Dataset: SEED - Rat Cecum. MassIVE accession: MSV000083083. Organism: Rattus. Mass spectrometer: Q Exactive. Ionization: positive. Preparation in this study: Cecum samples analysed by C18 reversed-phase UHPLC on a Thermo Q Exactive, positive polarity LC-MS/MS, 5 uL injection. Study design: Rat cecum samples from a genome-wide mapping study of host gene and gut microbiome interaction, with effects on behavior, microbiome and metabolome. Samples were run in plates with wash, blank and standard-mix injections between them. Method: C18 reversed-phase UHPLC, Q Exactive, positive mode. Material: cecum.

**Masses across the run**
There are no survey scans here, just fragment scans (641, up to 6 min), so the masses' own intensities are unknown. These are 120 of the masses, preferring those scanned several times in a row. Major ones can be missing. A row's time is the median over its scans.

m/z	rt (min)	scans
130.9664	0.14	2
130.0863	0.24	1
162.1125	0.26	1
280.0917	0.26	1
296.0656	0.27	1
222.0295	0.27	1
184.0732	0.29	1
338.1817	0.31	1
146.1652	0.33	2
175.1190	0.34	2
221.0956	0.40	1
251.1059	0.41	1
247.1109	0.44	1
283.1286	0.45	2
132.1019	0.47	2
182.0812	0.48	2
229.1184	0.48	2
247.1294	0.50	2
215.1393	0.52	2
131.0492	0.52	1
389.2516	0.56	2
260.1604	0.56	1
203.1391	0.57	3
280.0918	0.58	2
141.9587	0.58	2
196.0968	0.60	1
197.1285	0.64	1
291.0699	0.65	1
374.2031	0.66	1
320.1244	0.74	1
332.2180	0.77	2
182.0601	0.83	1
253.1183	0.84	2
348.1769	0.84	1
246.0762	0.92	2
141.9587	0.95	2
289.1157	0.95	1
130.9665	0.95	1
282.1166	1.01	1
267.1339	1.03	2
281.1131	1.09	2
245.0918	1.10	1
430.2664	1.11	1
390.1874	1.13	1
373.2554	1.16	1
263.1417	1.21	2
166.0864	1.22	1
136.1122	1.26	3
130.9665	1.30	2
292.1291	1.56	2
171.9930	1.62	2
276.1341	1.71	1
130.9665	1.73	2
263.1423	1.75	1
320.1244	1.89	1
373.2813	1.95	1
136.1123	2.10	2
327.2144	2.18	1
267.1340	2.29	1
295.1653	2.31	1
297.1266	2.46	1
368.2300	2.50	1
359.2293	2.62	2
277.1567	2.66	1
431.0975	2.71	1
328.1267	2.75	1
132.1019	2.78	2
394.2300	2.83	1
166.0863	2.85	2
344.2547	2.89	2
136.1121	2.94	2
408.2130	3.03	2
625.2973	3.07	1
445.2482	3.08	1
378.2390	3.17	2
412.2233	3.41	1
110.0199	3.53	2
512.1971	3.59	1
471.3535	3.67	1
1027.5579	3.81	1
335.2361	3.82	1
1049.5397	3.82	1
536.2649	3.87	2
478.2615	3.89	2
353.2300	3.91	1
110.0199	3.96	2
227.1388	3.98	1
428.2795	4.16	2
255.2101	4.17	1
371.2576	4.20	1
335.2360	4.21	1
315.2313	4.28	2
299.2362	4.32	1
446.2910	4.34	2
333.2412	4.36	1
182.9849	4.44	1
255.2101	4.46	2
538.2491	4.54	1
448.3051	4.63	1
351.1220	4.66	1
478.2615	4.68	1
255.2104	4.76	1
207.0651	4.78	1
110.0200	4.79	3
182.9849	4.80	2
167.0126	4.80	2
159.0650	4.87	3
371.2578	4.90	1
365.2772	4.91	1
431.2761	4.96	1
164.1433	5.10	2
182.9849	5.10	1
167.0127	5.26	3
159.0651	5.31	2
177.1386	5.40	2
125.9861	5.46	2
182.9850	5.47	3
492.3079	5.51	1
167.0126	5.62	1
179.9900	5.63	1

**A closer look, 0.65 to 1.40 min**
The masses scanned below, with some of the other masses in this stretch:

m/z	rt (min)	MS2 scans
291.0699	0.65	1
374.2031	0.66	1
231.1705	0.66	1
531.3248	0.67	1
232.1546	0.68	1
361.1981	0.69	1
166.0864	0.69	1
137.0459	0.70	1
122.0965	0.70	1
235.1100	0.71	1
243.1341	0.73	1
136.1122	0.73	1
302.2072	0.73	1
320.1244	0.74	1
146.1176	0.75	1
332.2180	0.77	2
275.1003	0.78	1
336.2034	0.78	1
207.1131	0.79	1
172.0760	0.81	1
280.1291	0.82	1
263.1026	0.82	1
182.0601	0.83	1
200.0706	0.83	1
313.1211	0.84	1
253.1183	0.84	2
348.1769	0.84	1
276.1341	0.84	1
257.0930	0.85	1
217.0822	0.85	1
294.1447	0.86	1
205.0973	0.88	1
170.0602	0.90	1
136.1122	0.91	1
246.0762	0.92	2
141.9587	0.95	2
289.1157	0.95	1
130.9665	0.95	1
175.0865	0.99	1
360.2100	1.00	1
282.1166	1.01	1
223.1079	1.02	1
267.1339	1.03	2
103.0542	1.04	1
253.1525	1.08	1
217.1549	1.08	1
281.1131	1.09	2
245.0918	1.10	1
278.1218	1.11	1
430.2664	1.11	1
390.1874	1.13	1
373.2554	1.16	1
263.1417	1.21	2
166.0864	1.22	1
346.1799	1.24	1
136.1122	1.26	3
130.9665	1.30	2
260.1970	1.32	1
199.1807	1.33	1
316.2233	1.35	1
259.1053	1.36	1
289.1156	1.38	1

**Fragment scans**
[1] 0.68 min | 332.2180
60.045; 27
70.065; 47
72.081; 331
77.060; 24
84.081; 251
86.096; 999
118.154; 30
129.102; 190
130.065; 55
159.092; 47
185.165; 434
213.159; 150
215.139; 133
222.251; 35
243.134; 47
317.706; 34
Ion C15H30N3O5+, likely [M+H]+ of C15H29N3O5; structure open.
Possible structures for C15H29N3O5 [M+H]+ (probability):
9% Leu-Val-Thr, CC(C)CC(N)C(=O)NC(C(=O)NC(C(=O)O)C(C)O)C(C)C
3% Ile-Val-Thr, CCC(C)C(N)C(=O)NC(C(=O)NC(C(=O)O)C(C)O)C(C)C
88% other
Peak formulas, by exact mass:
m/z 70.065 C4H8N+
m/z 72.081 C4H10N+
m/z 84.081 C5H10N+
m/z 86.096 C5H12N+
m/z 129.102 C6H13N2O+
m/z 130.065 C9H8N+
m/z 159.092 C10H11N2+
m/z 185.165 C10H21N2O+ loss of C5H9NO4
m/z 213.159 C11H21N2O2+ loss of C4H9NO3
m/z 215.139 C10H19N2O3+ loss of C5H11NO2
m/z 243.134 C11H19N2O4+ loss of C4H11NO

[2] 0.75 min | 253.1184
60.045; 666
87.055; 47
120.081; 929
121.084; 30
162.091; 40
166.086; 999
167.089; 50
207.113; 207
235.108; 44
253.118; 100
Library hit: Ser-phe; C12H16N2O4; [M+H]+; O=C(O)C(Cc1ccccc1)NC(=O)C(N)CO. Belongs to Organic acids and derivatives > Carboxylic acids and derivatives.
Peak formulas, by exact mass:
m/z 60.045 C2H6NO+ loss of C10H11NO3
m/z 87.055 C3H7N2O+ loss of C9H10O3
m/z 120.081 C8H10N+ phenylalanine immonium
m/z 162.091 C10H12NO+ loss of C2H5NO3
m/z 166.086 C9H12NO2+ loss of C3H5NO2
m/z 207.113 C11H15N2O2+ loss of CH2O2
m/z 235.108 C12H15N2O3+ loss of H2O
m/z 253.118 precursor

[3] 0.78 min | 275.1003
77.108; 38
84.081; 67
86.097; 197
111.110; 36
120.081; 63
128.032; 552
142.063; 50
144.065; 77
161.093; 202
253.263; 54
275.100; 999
Appears at about the same time as scan 2, and together they fit one molecule, C12H16N2O4, as [M+H]+ there and [M+Na]+ here. That would make the ion C12H16N2NaO4+.
Possible structures for C12H16N2O4 [M+Na]+ (probability):
17% H-Phe-Ser-OH, NC(Cc1ccccc1)C(=O)NC(CO)C(=O)O
5% Ser-phe, NC(CO)C(=O)NC(Cc1ccccc1)C(=O)O
78% other
Peak formulas, by exact mass:
m/z 84.081 C5H10N+ loss of C7H6NNaO4
m/z 86.097 C5H12N+ loss of C7H4NNaO4
m/z 120.081 C8H10N+ loss of C4H6NNaO4
m/z 128.032 C3H7NNaO3+ loss of C9H9NO
m/z 142.063 C8H9NNa+ loss of C4H7NO4
m/z 144.065 C6H10NO3+ loss of C6H6NNaO
m/z 275.100 precursor

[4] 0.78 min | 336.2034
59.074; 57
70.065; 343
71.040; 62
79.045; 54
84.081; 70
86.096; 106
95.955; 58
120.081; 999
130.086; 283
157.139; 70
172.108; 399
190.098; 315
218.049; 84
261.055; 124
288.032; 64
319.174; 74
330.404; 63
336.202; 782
Ion C16H26N5O3+, likely [M+H]+ of C16H25N5O3; structure open. Likely class: Carboxylic acids and derivatives.
Possible structures for C16H25N5O3 [M+H]+ (probability):
12% COC(=O)C(CCCNC(=N)N)NC(=O)C(N)Cc1ccccc1 (in silico)
6% N=C(N)NCCCCC(NC(=O)C(N)Cc1ccccc1)C(=O)O (in silico)
82% other
Peak formulas, by exact mass:
m/z 70.065 C4H8N+
m/z 84.081 C5H10N+
m/z 86.096 C5H12N+
m/z 120.081 C8H10N+
m/z 130.086 C6H12NO2+
m/z 172.108 C7H14N3O2+ loss of C9H12N2O
m/z 190.098 C10H12N3O+ loss of C6H14N2O2
m/z 336.202 precursor

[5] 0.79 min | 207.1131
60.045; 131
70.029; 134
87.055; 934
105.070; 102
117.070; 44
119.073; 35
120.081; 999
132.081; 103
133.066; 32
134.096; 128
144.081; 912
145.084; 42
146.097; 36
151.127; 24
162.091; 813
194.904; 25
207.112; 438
The ion is C11H15N2O2+.
Peak formulas, by exact mass:
m/z 60.045 C2H6NO+ loss of C9H9NO
m/z 70.029 C3H4NO+ loss of C8H11NO
m/z 87.055 C3H7N2O+ loss of C8H8O
m/z 105.070 C8H9+ loss of C3H6N2O2
m/z 117.070 C9H9+ loss of C2H6N2O2
m/z 120.081 C8H10N+ loss of C3H5NO2
m/z 132.081 C9H10N+ loss of C2H5NO2
m/z 134.096 C9H12N+ loss of C2H3NO2
m/z 144.081 C10H10N+ loss of CH5NO2
m/z 162.091 C10H12NO+ loss of CH3NO
m/z 207.112 precursor

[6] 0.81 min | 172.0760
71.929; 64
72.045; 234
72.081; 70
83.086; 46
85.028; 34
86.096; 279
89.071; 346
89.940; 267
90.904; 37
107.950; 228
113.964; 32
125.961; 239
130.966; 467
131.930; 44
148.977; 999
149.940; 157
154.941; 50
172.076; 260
The ion is C11H10NO+. May be an in-source fragment. Much of the strong signal is not assigned to this ion.

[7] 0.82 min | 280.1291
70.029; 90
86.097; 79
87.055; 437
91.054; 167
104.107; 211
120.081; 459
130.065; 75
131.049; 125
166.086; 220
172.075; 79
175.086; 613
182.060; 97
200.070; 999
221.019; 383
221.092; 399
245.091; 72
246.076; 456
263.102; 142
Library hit: asparaginyl-phenylalanine; C13H17N3O4; [M+H]+; C(N)(=O)CC(N)C(=O)NC(Cc1ccccc1)C(=O)O.
Peak formulas, by exact mass:
m/z 70.029 C3H4NO+
m/z 86.097 C5H12N+ loss of C8H6N2O4
m/z 87.055 C3H7N2O+ loss of C10H11NO3
m/z 91.054 C7H7+ benzyl/tropylium
m/z 120.081 C8H10N+ phenylalanine immonium
m/z 130.065 C9H8N+ loss of C4H10N2O4
m/z 131.049 C9H7O+ loss of C4H11N3O3
m/z 166.086 C9H12NO2+ loss of C4H6N2O2
m/z 172.075 C11H10NO+ loss of C2H8N2O3
m/z 175.086 C10H11N2O+ loss of C3H7NO3
m/z 182.060 C12H8NO+
m/z 200.070 C12H10NO2+
m/z 221.092 C11H13N2O3+ loss of C2H5NO
m/z 245.091 C13H13N2O3+ loss of H2O + NH3
m/z 263.102 C13H15N2O4+ loss of NH3

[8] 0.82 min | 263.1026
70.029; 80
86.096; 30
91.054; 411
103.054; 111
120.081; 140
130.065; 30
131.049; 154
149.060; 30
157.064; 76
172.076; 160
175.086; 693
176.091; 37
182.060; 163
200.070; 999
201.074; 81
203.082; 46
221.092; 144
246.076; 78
Elutes with scan 7, and the two masses fit one molecule, C13H17N3O4, as [M+H]+ there and [M+H-NH3]+ here. So this ion is probably C13H15N2O4+.
Peak formulas, by exact mass:
m/z 70.029 C3H4NO+ loss of C10H11NO3
m/z 91.054 C7H7+ loss of C6H8N2O4
m/z 103.054 C8H7+ loss of C5H8N2O4
m/z 120.081 C8H10N+ loss of C5H5NO4
m/z 131.049 C9H7O+ loss of C4H8N2O3
m/z 175.086 C10H11N2O+ loss of C3H4O3
m/z 182.060 C12H8NO+
m/z 200.070 C12H10NO2+ loss of CH5NO2
m/z 203.082 C11H11N2O2+ loss of C2H4O2
m/z 221.092 C11H13N2O3+ loss of C2H2O
m/z 246.076 C13H12NO4+ loss of NH3

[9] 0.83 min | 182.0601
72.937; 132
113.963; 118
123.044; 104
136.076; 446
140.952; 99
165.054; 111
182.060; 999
The ion is C12H8NO+. This ion alone may not settle the call.

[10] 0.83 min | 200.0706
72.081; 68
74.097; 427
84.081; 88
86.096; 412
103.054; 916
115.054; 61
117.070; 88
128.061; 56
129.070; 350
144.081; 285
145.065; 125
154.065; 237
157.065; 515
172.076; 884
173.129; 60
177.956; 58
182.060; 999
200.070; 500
The ion is C12H10NO2+. May be an in-source fragment.
Peak formulas, by exact mass:
m/z 103.054 C8H7+ loss of C4H3NO2
m/z 115.054 C9H7+ loss of C3H3NO2
m/z 117.070 C9H9+ loss of C3HNO2
m/z 129.070 C10H9+ loss of C2HNO2
m/z 144.081 C10H10N+ loss of C2O2
m/z 145.065 C10H9O+ loss of C2HNO
m/z 154.065 C11H8N+ loss of CH2O2
m/z 157.065 C11H9O+ loss of HNCO
m/z 172.076 C11H10NO+ loss of CO
m/z 182.060 C12H8NO+ loss of H2O
m/z 200.070 precursor

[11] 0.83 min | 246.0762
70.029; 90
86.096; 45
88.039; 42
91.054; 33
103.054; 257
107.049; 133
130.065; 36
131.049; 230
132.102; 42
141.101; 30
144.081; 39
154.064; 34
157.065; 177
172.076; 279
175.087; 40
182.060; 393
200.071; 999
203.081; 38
The ion is C13H12NO4+.
Peak formulas, by exact mass:
m/z 70.029 C3H4NO+ loss of C10H8O3
m/z 88.039 C3H6NO2+ loss of C10H6O2
m/z 103.054 C8H7+ loss of C5H5NO4
m/z 107.049 C7H7O+ loss of C6H5NO3
m/z 131.049 C9H7O+ loss of C4H5NO3
m/z 157.065 C11H9O+ loss of C2H3NO3
m/z 172.076 C11H10NO+ loss of C2H2O3
m/z 182.060 C12H8NO+ loss of CH2O2 + H2O
m/z 200.071 C12H10NO2+ loss of CH2O2

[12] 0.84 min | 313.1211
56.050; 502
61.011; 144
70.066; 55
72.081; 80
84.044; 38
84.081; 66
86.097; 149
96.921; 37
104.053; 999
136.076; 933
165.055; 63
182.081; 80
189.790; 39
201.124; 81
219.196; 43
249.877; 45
[M+H]+ of C14H20N2O4S; probably Methionyl-tyrosine, CSCCC(N)C(=O)NC(Cc1ccc(O)cc1)C(=O)O or a near isomer. Likely class: Carboxylic acids and derivatives.
Peak formulas, by exact mass:
m/z 56.050 C3H6N+
m/z 61.011 C2H5S+
m/z 70.066 C4H8N+
m/z 72.081 C4H10N+
m/z 84.081 C5H10N+
m/z 86.097 C5H12N+
m/z 104.053 C4H10NS+
m/z 136.076 C8H10NO+ loss of C6H11NO3S
m/z 165.055 C9H9O3+ loss of C5H12N2OS
m/z 182.081 C9H12NO3+ loss of C5H9NOS
m/z 201.124 C9H17N2O3+ loss of C5H4OS

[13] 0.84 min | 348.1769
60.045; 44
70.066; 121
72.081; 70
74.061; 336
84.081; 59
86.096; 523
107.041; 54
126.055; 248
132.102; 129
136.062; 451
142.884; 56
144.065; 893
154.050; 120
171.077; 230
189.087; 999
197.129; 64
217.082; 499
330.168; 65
Ion C14H26N3O7+, likely [M+H]+ of C14H25N3O7; structure open.
Possible structures for C14H25N3O7 [M+H]+ (probability):
10% Asp-Thr-Leu, CC(C)CC(NC(=O)C(NC(=O)C(N)CC(=O)O)C(C)O)C(=O)O
8% Asp-Thr-Ile, CCC(C)C(NC(=O)C(NC(=O)C(N)CC(=O)O)C(C)O)C(=O)O
82% other
Peak formulas, by exact mass:
m/z 60.045 C2H6NO+
m/z 70.066 C4H8N+
m/z 72.081 C4H10N+
m/z 74.061 C3H8NO+
m/z 84.081 C5H10N+
m/z 86.096 C5H12N+
m/z 126.055 C6H8NO2+
m/z 132.102 C6H14NO2+
m/z 144.065 C6H10NO3+
m/z 154.050 C7H8NO3+ loss of C7H18N2O4
m/z 171.077 C7H11N2O3+ loss of C7H15NO4
m/z 189.087 C7H13N2O4+ loss of C7H13NO3
m/z 197.129 C10H17N2O2+ loss of C4H9NO5
m/z 217.082 C8H13N2O5+ loss of C6H13NO2

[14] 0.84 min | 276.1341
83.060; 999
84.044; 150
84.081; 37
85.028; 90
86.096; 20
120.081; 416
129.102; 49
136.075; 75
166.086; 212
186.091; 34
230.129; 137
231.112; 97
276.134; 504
The ion is C14H18N3O3+. Likely class: Carboxylic acids and derivatives.
Peak formulas, by exact mass:
m/z 83.060 C4H7N2+ loss of C10H11NO3
m/z 84.044 C4H6NO+ loss of C10H12N2O2
m/z 85.028 C4H5O2+ loss of C10H13N3O
m/z 120.081 C8H10N+ loss of C6H8N2O3
m/z 129.102 C6H13N2O+ loss of C8H5NO2
m/z 136.075 C8H10NO+ loss of C6H8N2O2
m/z 166.086 C9H12NO2+ loss of C5H6N2O
m/z 230.129 C13H16N3O+ loss of CH2O2
m/z 231.112 C13H15N2O2+ loss of CH3NO
m/z 276.134 precursor

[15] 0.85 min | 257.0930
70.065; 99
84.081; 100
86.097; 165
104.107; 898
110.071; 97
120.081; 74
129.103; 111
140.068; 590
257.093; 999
Low-mass fragments fit 120.081 C8H10N+, 104.107 C5H14NO+, 70.065 C4H8N+. Formula: undetermined. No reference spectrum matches.

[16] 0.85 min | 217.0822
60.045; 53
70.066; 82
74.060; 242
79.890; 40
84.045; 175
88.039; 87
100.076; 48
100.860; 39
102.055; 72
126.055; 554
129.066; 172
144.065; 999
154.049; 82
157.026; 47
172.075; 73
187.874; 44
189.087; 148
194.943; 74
Best ion formula, uncertain: C8H13N2O5+. May be an in-source fragment.
Peak formulas, by exact mass:
m/z 60.045 C2H6NO+ loss of C6H7NO4
m/z 70.066 C4H8N+ loss of C4H5NO5
m/z 74.060 C3H8NO+ loss of C5H5NO4
m/z 84.045 C4H6NO+ loss of C4H7NO4
m/z 88.039 C3H6NO2+ loss of C5H7NO3
m/z 100.076 C5H10NO+ loss of C3H3NO4
m/z 102.055 C4H8NO2+ loss of C4H5NO3
m/z 126.055 C6H8NO2+ loss of C2H5NO3
m/z 129.066 C5H9N2O2+ loss of C3H4O3
m/z 144.065 C6H10NO3+ loss of C2H3NO2
m/z 154.049 C7H8NO3+ loss of CH5NO2
m/z 189.087 C7H13N2O4+ loss of CO

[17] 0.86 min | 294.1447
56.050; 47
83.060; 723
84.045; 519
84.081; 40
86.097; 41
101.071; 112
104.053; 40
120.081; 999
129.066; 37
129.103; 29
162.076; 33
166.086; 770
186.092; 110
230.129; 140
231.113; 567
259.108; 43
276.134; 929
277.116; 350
Tentatively Gln-Phe, NC(=O)CCC(N)C(=O)NC(Cc1ccccc1)C(=O)O or a related isomer (C14H19N3O4, [M+H]+). Likely class: Carboxylic acids and derivatives.
Peak formulas, by exact mass:
m/z 56.050 C3H6N+
m/z 83.060 C4H7N2+
m/z 84.045 C4H6NO+
m/z 84.081 C5H10N+
m/z 86.097 C5H12N+
m/z 101.071 C4H9N2O+ loss of C10H11NO3
m/z 120.081 C8H10N+ loss of C6H10N2O4
m/z 166.086 C9H12NO2+ loss of C5H8N2O2
m/z 186.092 C12H12NO+ loss of C2H8N2O3
m/z 230.129 C13H16N3O+ loss of CH2O2 + H2O
m/z 231.113 C13H15N2O2+ loss of CH5NO2
m/z 259.108 C14H15N2O3+ loss of H2O + NH3
m/z 276.134 C14H18N3O3+ loss of H2O

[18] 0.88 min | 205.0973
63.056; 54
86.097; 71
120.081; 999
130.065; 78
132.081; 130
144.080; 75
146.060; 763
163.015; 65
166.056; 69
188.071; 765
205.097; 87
The ion is C11H13N2O2+.
Possible structures for C11H12N2O2 [M+H]+ (probability):
25% O=C1CNC(=O)C(Cc2ccccc2)N1
75% other
Peak formulas, by exact mass:
m/z 120.081 C8H10N+ loss of C3H3NO2
m/z 130.065 C9H8N+ loss of C2H5NO2
m/z 132.081 C9H10N+ loss of C2H3NO2
m/z 144.080 C10H10N+ loss of CH3NO2
m/z 146.060 C9H8NO+ loss of C2H5NO
m/z 188.071 C11H10NO2+ loss of NH3
m/z 205.097 precursor

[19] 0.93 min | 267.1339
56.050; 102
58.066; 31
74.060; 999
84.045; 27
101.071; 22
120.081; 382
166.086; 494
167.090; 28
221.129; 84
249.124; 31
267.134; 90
Level 2: H-Thr-Phe-OH | C13H18N2O4 | [M+H]+ | CC(O)C(N)C(=O)NC(Cc1ccccc1)C(=O)O. Belongs to Carboxylic acids and derivatives.
Peak formulas, by exact mass:
m/z 56.050 C3H6N+
m/z 58.066 C3H8N+
m/z 74.060 C3H8NO+ loss of C10H11NO3
m/z 84.045 C4H6NO+ loss of C9H13NO3
m/z 101.071 C4H9N2O+ loss of C9H10O3
m/z 120.081 C8H10N+ phenylalanine immonium
m/z 166.086 C9H12NO2+ loss of C4H7NO2
m/z 221.129 C12H17N2O2+ loss of CH2O2
m/z 249.124 C13H17N2O3+ loss of H2O
m/z 267.134 precursor

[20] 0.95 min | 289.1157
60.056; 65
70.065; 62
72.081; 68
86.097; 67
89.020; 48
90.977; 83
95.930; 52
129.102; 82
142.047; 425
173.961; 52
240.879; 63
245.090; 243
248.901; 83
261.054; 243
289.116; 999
Appears at about the same time as scan 19, and the two masses fit one molecule, C13H18N2O4, as [M+H]+ there and [M+Na]+ here. [M+Na]+ of C13H18N2O4; probably H-Thr-Phe-OH, CC(O)C(N)C(=O)NC(Cc1ccccc1)C(=O)O or a near isomer. Likely class: Carboxylic acids and derivatives.
Peak formulas, by exact mass:
m/z 70.065 C4H8N+
m/z 72.081 C4H10N+
m/z 86.097 C5H12N+
m/z 129.102 C6H13N2O+ loss of C7H5NaO3
m/z 142.047 C4H9NNaO3+ loss of C9H9NO
m/z 245.090 C11H14N2NaO3+ loss of C2H4O
m/z 289.116 precursor

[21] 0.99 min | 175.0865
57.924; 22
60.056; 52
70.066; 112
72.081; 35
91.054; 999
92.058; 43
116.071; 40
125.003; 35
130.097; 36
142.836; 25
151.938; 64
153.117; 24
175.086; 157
Ranked ion formulas (unconfirmed): C10H11N2O+, score 0.85. The first would be C10H10N2O as [M+H]+. Assuming C10H11N2O+: assigned product ions: 91.054 C7H7+, 70.066 C4H8N+. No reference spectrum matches.

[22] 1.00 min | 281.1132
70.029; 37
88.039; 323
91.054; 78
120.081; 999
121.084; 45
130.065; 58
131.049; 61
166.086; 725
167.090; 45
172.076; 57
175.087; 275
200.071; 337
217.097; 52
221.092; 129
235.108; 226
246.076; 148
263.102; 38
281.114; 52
Level 2: Asp-Phe | C13H16N2O5 | [M+H]+ | NC(CC(=O)O)C(O)=NC(Cc1ccccc1)C(=O)O. (Organic acids and derivatives / Carboxylic acids and derivatives).
Peak formulas, by exact mass:
m/z 70.029 C3H4NO+
m/z 88.039 C3H6NO2+ loss of C10H11NO3
m/z 91.054 C7H7+ benzyl/tropylium
m/z 120.081 C8H10N+ phenylalanine immonium
m/z 130.065 C9H8N+ loss of C4H9NO5
m/z 131.049 C9H7O+ loss of C4H10N2O4
m/z 166.086 C9H12NO2+ loss of C4H5NO3
m/z 172.076 C11H10NO+ loss of C2H7NO4
m/z 175.087 C10H11N2O+ loss of C3H6O4
m/z 200.071 C12H10NO2+
m/z 217.097 C12H13N2O2+ loss of CH2O2 + H2O
m/z 221.092 C11H13N2O3+ loss of C2H4O2
m/z 235.108 C12H15N2O3+ loss of CH2O2
m/z 246.076 C13H12NO4+ loss of H2O + NH3
m/z 263.102 C13H15N2O4+ loss of H2O
m/z 281.114 precursor

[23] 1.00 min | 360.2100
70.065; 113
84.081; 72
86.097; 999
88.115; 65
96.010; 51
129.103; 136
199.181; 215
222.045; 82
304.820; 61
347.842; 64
Ranked ion formulas (unconfirmed): C20H30N3OS+, score 0.75. The first would be C20H29N3OS as [M+H]+. Assuming C20H30N3OS+: peaks explained: 199.181 C11H23N2O+, 129.103 C6H13N2O+, 86.097 C5H12N+, 84.081 C5H10N+, 70.065 C4H8N+. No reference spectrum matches.

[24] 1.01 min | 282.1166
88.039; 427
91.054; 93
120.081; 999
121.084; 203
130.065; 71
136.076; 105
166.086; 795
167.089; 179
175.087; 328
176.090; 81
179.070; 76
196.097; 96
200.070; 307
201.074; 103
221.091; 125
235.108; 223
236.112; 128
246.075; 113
[M+H]+ of C13H16N2O5; probably Asp-Phe, NC(CC(=O)O)C(=O)NC(Cc1ccccc1)C(=O)O or a near isomer. Likely class: Carboxylic acids and derivatives. The selected precursor is its M+1 isotope peak.

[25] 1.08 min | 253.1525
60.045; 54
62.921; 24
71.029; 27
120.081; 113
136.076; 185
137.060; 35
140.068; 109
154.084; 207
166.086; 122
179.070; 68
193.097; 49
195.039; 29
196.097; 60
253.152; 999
Ion C11H22N2NaO3+, likely [M+Na]+ of C11H22N2O3; structure open. Likely class: Carboxylic acids and derivatives.
Peak formulas, by exact mass:
m/z 60.045 C2H6NO+ loss of C9H16NNaO2
m/z 120.081 C8H10N+
m/z 136.076 C8H10NO+
m/z 137.060 C8H9O2+
m/z 140.068 C5H11NNaO2+ loss of C6H11NO
m/z 154.084 C6H13NNaO2+ loss of C5H9NO
m/z 166.086 C9H12NO2+
m/z 253.152 precursor

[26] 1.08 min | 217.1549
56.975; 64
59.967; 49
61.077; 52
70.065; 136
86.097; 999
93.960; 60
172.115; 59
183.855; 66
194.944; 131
Best ion formula, uncertain: C10H21N2O3+. This spectrum alone may not be enough to confirm it.
Peak formulas, by exact mass:
m/z 61.077 C2H9N2+ loss of C8H12O3
m/z 70.065 C4H8N+ loss of C6H13NO3
m/z 86.097 C5H12N+ loss of C5H9NO3

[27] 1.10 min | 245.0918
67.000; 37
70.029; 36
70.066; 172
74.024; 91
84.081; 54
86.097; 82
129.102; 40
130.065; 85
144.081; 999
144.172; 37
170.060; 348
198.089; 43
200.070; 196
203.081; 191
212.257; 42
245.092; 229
Best ion formula, uncertain: C13H13N2O3+. This spectrum alone may not be enough to confirm it.
Peak formulas, by exact mass:
m/z 70.066 C4H8N+ loss of C9H5NO3
m/z 74.024 C2H4NO2+ loss of C11H9NO
m/z 130.065 C9H8N+ loss of C4H5NO3
m/z 144.081 C10H10N+ loss of C3H3NO3
m/z 170.060 C11H8NO+ loss of C2H5NO2
m/z 200.070 C12H10NO2+ loss of CH3NO
m/z 203.081 C11H11N2O2+ loss of C2H2O
m/z 245.092 precursor

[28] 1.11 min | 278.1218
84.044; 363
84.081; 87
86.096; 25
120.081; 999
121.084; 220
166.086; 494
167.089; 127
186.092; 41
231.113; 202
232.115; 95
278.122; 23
Low-mass fragments fit 120.081 C8H10N+, 84.081 C5H10N+, 84.044 C4H6NO+. Ranked ion formulas (unconfirmed): C11H20NO7+, score 0.22; C15H20NO2S+, score 0.13. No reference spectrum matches.

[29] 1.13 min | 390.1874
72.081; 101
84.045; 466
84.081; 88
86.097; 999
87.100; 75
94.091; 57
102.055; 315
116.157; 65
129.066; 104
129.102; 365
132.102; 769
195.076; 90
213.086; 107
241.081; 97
Ion C16H28N3O8+, likely [M+H]+ of C16H27N3O8; structure open.
Possible structures for C16H27N3O8 [M+H]+ (probability):
30% Glu-Glu-Ile, CCC(C)C(NC(=O)C(CCC(=O)O)NC(=O)C(N)CCC(=O)O)C(=O)O
10% Glu-Glu-Leu, CC(C)CC(NC(=O)C(CCC(=O)O)NC(=O)C(N)CCC(=O)O)C(=O)O
3% Glu-Ile-Glu, CCC(C)C(NC(=O)C(N)CCC(=O)O)C(=O)NC(CCC(=O)O)C(=O)O
57% other
Peak formulas, by exact mass:
m/z 72.081 C4H10N+
m/z 84.045 C4H6NO+
m/z 84.081 C5H10N+
m/z 86.097 C5H12N+
m/z 102.055 C4H8NO2+
m/z 129.066 C5H9N2O2+
m/z 129.102 C6H13N2O+
m/z 132.102 C6H14NO2+
m/z 195.076 C9H11N2O3+ loss of C7H17NO5
m/z 213.086 C9H13N2O4+ loss of C7H15NO4
m/z 241.081 C10H13N2O5+ loss of C6H15NO3

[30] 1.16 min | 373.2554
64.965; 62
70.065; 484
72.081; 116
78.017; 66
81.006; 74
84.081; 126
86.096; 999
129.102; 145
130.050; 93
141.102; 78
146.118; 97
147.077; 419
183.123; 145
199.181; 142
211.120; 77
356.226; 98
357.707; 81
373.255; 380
Best ion formula, uncertain: C16H33N6O4+.
Peak formulas, by exact mass:
m/z 70.065 C4H8N+
m/z 72.081 C4H10N+
m/z 84.081 C5H10N+
m/z 86.096 C5H12N+
m/z 129.102 C6H13N2O+
m/z 130.050 C5H8NO3+
m/z 141.102 C7H13N2O+
m/z 146.118 C7H16NO2+
m/z 147.077 C5H11N2O3+
m/z 183.123 C8H15N4O+ loss of C8H18N2O3
m/z 199.181 C11H23N2O+ loss of C5H10N4O3
m/z 211.120 C9H15N4O2+ loss of C7H18N2O2
m/z 373.255 precursor

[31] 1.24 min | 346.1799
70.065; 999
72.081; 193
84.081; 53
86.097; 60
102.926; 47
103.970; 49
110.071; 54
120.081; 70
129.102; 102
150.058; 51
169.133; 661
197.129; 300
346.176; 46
[M+H]+ of C15H27N3O4S; probably Pro-Val-Met, CSCCC(NC(=O)C(NC(=O)C1CCCN1)C(C)C)C(=O)O or a near isomer. Likely class: Carboxylic acids and derivatives.
Peak formulas, by exact mass:
m/z 70.065 C4H8N+
m/z 72.081 C4H10N+
m/z 84.081 C5H10N+
m/z 86.097 C5H12N+
m/z 110.071 C5H8N3+
m/z 120.081 C8H10N+
m/z 129.102 C6H13N2O+
m/z 150.058 C5H12NO2S+ loss of C10H16N2O2
m/z 169.133 C9H17N2O+ loss of C6H11NO3S
m/z 197.129 C10H17N2O2+ loss of C5H11NO2S
m/z 346.176 precursor

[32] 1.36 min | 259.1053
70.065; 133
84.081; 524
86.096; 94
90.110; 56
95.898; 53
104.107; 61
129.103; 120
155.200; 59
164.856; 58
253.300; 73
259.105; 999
Best ion formula, uncertain: C12H16N2NaO3+.
Peak formulas, by exact mass:
m/z 70.065 C4H8N+ loss of C8H8NNaO3
m/z 84.081 C5H10N+ loss of C7H6NNaO3
m/z 86.096 C5H12N+ loss of C7H4NNaO3
m/z 129.103 C6H13N2O+ loss of C6H3NaO2
m/z 259.105 precursor

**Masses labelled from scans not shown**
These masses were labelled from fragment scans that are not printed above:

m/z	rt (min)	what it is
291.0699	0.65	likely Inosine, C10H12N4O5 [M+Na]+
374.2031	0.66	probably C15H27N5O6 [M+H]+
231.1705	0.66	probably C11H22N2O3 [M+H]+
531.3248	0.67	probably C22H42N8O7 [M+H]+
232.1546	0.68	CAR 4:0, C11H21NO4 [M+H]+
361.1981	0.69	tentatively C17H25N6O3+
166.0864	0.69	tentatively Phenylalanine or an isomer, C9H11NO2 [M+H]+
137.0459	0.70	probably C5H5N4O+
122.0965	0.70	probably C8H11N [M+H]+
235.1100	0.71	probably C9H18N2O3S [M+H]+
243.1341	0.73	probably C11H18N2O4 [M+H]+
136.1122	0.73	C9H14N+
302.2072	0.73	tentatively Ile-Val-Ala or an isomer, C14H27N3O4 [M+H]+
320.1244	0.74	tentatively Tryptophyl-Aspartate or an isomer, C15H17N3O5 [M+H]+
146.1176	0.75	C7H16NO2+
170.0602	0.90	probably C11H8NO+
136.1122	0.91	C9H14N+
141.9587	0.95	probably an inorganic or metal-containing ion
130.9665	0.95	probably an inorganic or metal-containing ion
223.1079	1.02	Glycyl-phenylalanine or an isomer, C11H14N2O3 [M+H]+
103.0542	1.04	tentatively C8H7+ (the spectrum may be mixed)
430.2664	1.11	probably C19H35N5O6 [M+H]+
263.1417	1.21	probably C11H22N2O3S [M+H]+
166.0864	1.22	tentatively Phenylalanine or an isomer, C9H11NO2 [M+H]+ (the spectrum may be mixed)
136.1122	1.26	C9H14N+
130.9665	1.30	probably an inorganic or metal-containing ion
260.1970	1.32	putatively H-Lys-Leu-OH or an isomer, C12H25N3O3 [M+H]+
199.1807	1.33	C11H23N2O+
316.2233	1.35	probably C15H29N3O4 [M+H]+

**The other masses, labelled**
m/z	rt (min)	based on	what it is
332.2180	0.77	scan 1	probably C15H29N3O5 [M+H]+
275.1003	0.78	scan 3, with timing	probably [M+Na]+ of the molecule that gives 253.1183 (putatively Ser-phe)
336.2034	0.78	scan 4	probably C16H25N5O3 [M+H]+
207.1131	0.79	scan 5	C11H15N2O2+
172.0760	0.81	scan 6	probably C11H10NO+ (the spectrum may be mixed)
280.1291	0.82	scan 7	putatively asparaginyl-phenylalanine, C13H17N3O4 [M+H]+
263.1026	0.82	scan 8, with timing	probably [M+H-NH3]+ of the molecule that gives 280.1291 (putatively asparaginyl-phenylalanine)
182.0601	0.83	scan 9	probably C12H8NO+
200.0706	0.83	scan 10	C12H10NO2+
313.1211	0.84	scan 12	likely Methionyl-tyrosine or an isomer, C14H20N2O4S [M+H]+
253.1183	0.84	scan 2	putatively Ser-phe, C12H16N2O4 [M+H]+
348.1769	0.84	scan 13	probably C14H25N3O7 [M+H]+
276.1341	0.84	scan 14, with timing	probably [M+H-H2O]+ of the molecule that gives 294.1447 (tentatively Gln-Phe or an isomer)
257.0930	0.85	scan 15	no label
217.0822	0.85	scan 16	tentatively C8H13N2O5+
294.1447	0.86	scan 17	tentatively Gln-Phe or an isomer, C14H19N3O4 [M+H]+
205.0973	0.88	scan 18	C11H13N2O2+
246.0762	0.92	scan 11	C13H12NO4+
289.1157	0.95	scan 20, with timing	probably [M+Na]+ of the molecule that gives 267.1339 (putatively H-Thr-Phe-OH)
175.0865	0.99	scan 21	no label
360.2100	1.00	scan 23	no label
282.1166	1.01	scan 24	perhaps an isotope peak of C13H17N2O5+
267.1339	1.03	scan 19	putatively H-Thr-Phe-OH, C13H18N2O4 [M+H]+
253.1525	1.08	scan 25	probably C11H22N2O3 [M+Na]+
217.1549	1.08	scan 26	tentatively C10H21N2O3+
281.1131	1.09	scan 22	putatively Asp-Phe, C13H16N2O5 [M+H]+
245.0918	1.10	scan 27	tentatively C13H13N2O3+
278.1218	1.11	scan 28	no label
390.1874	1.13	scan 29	probably C16H27N3O8 [M+H]+
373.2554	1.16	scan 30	tentatively C16H33N6O4+
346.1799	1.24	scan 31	likely Pro-Val-Met or an isomer, C15H27N3O4S [M+H]+
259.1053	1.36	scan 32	tentatively C12H16N2NaO3+
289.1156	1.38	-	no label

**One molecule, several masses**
- At 0.82 min, 2 masses probably come from one molecule, putatively asparaginyl-phenylalanine (C13H17N3O4): 280.1291 [M+H]+ and 263.1026 [M+H-NH3]+.
- At 0.84 min, 2 masses probably come from one molecule, putatively Ser-phe (C12H16N2O4): 253.1183 [M+H]+ and 275.1003 [M+Na]+.
- At 0.86 min, 2 masses probably come from one molecule, tentatively Gln-Phe or an isomer (C14H19N3O4): 294.1447 [M+H]+ and 276.1341 [M+H-H2O]+.
- At 1.03 min, 2 masses probably come from one molecule, putatively H-Thr-Phe-OH (C13H18N2O4): 267.1339 [M+H]+ and 289.1157 [M+Na]+.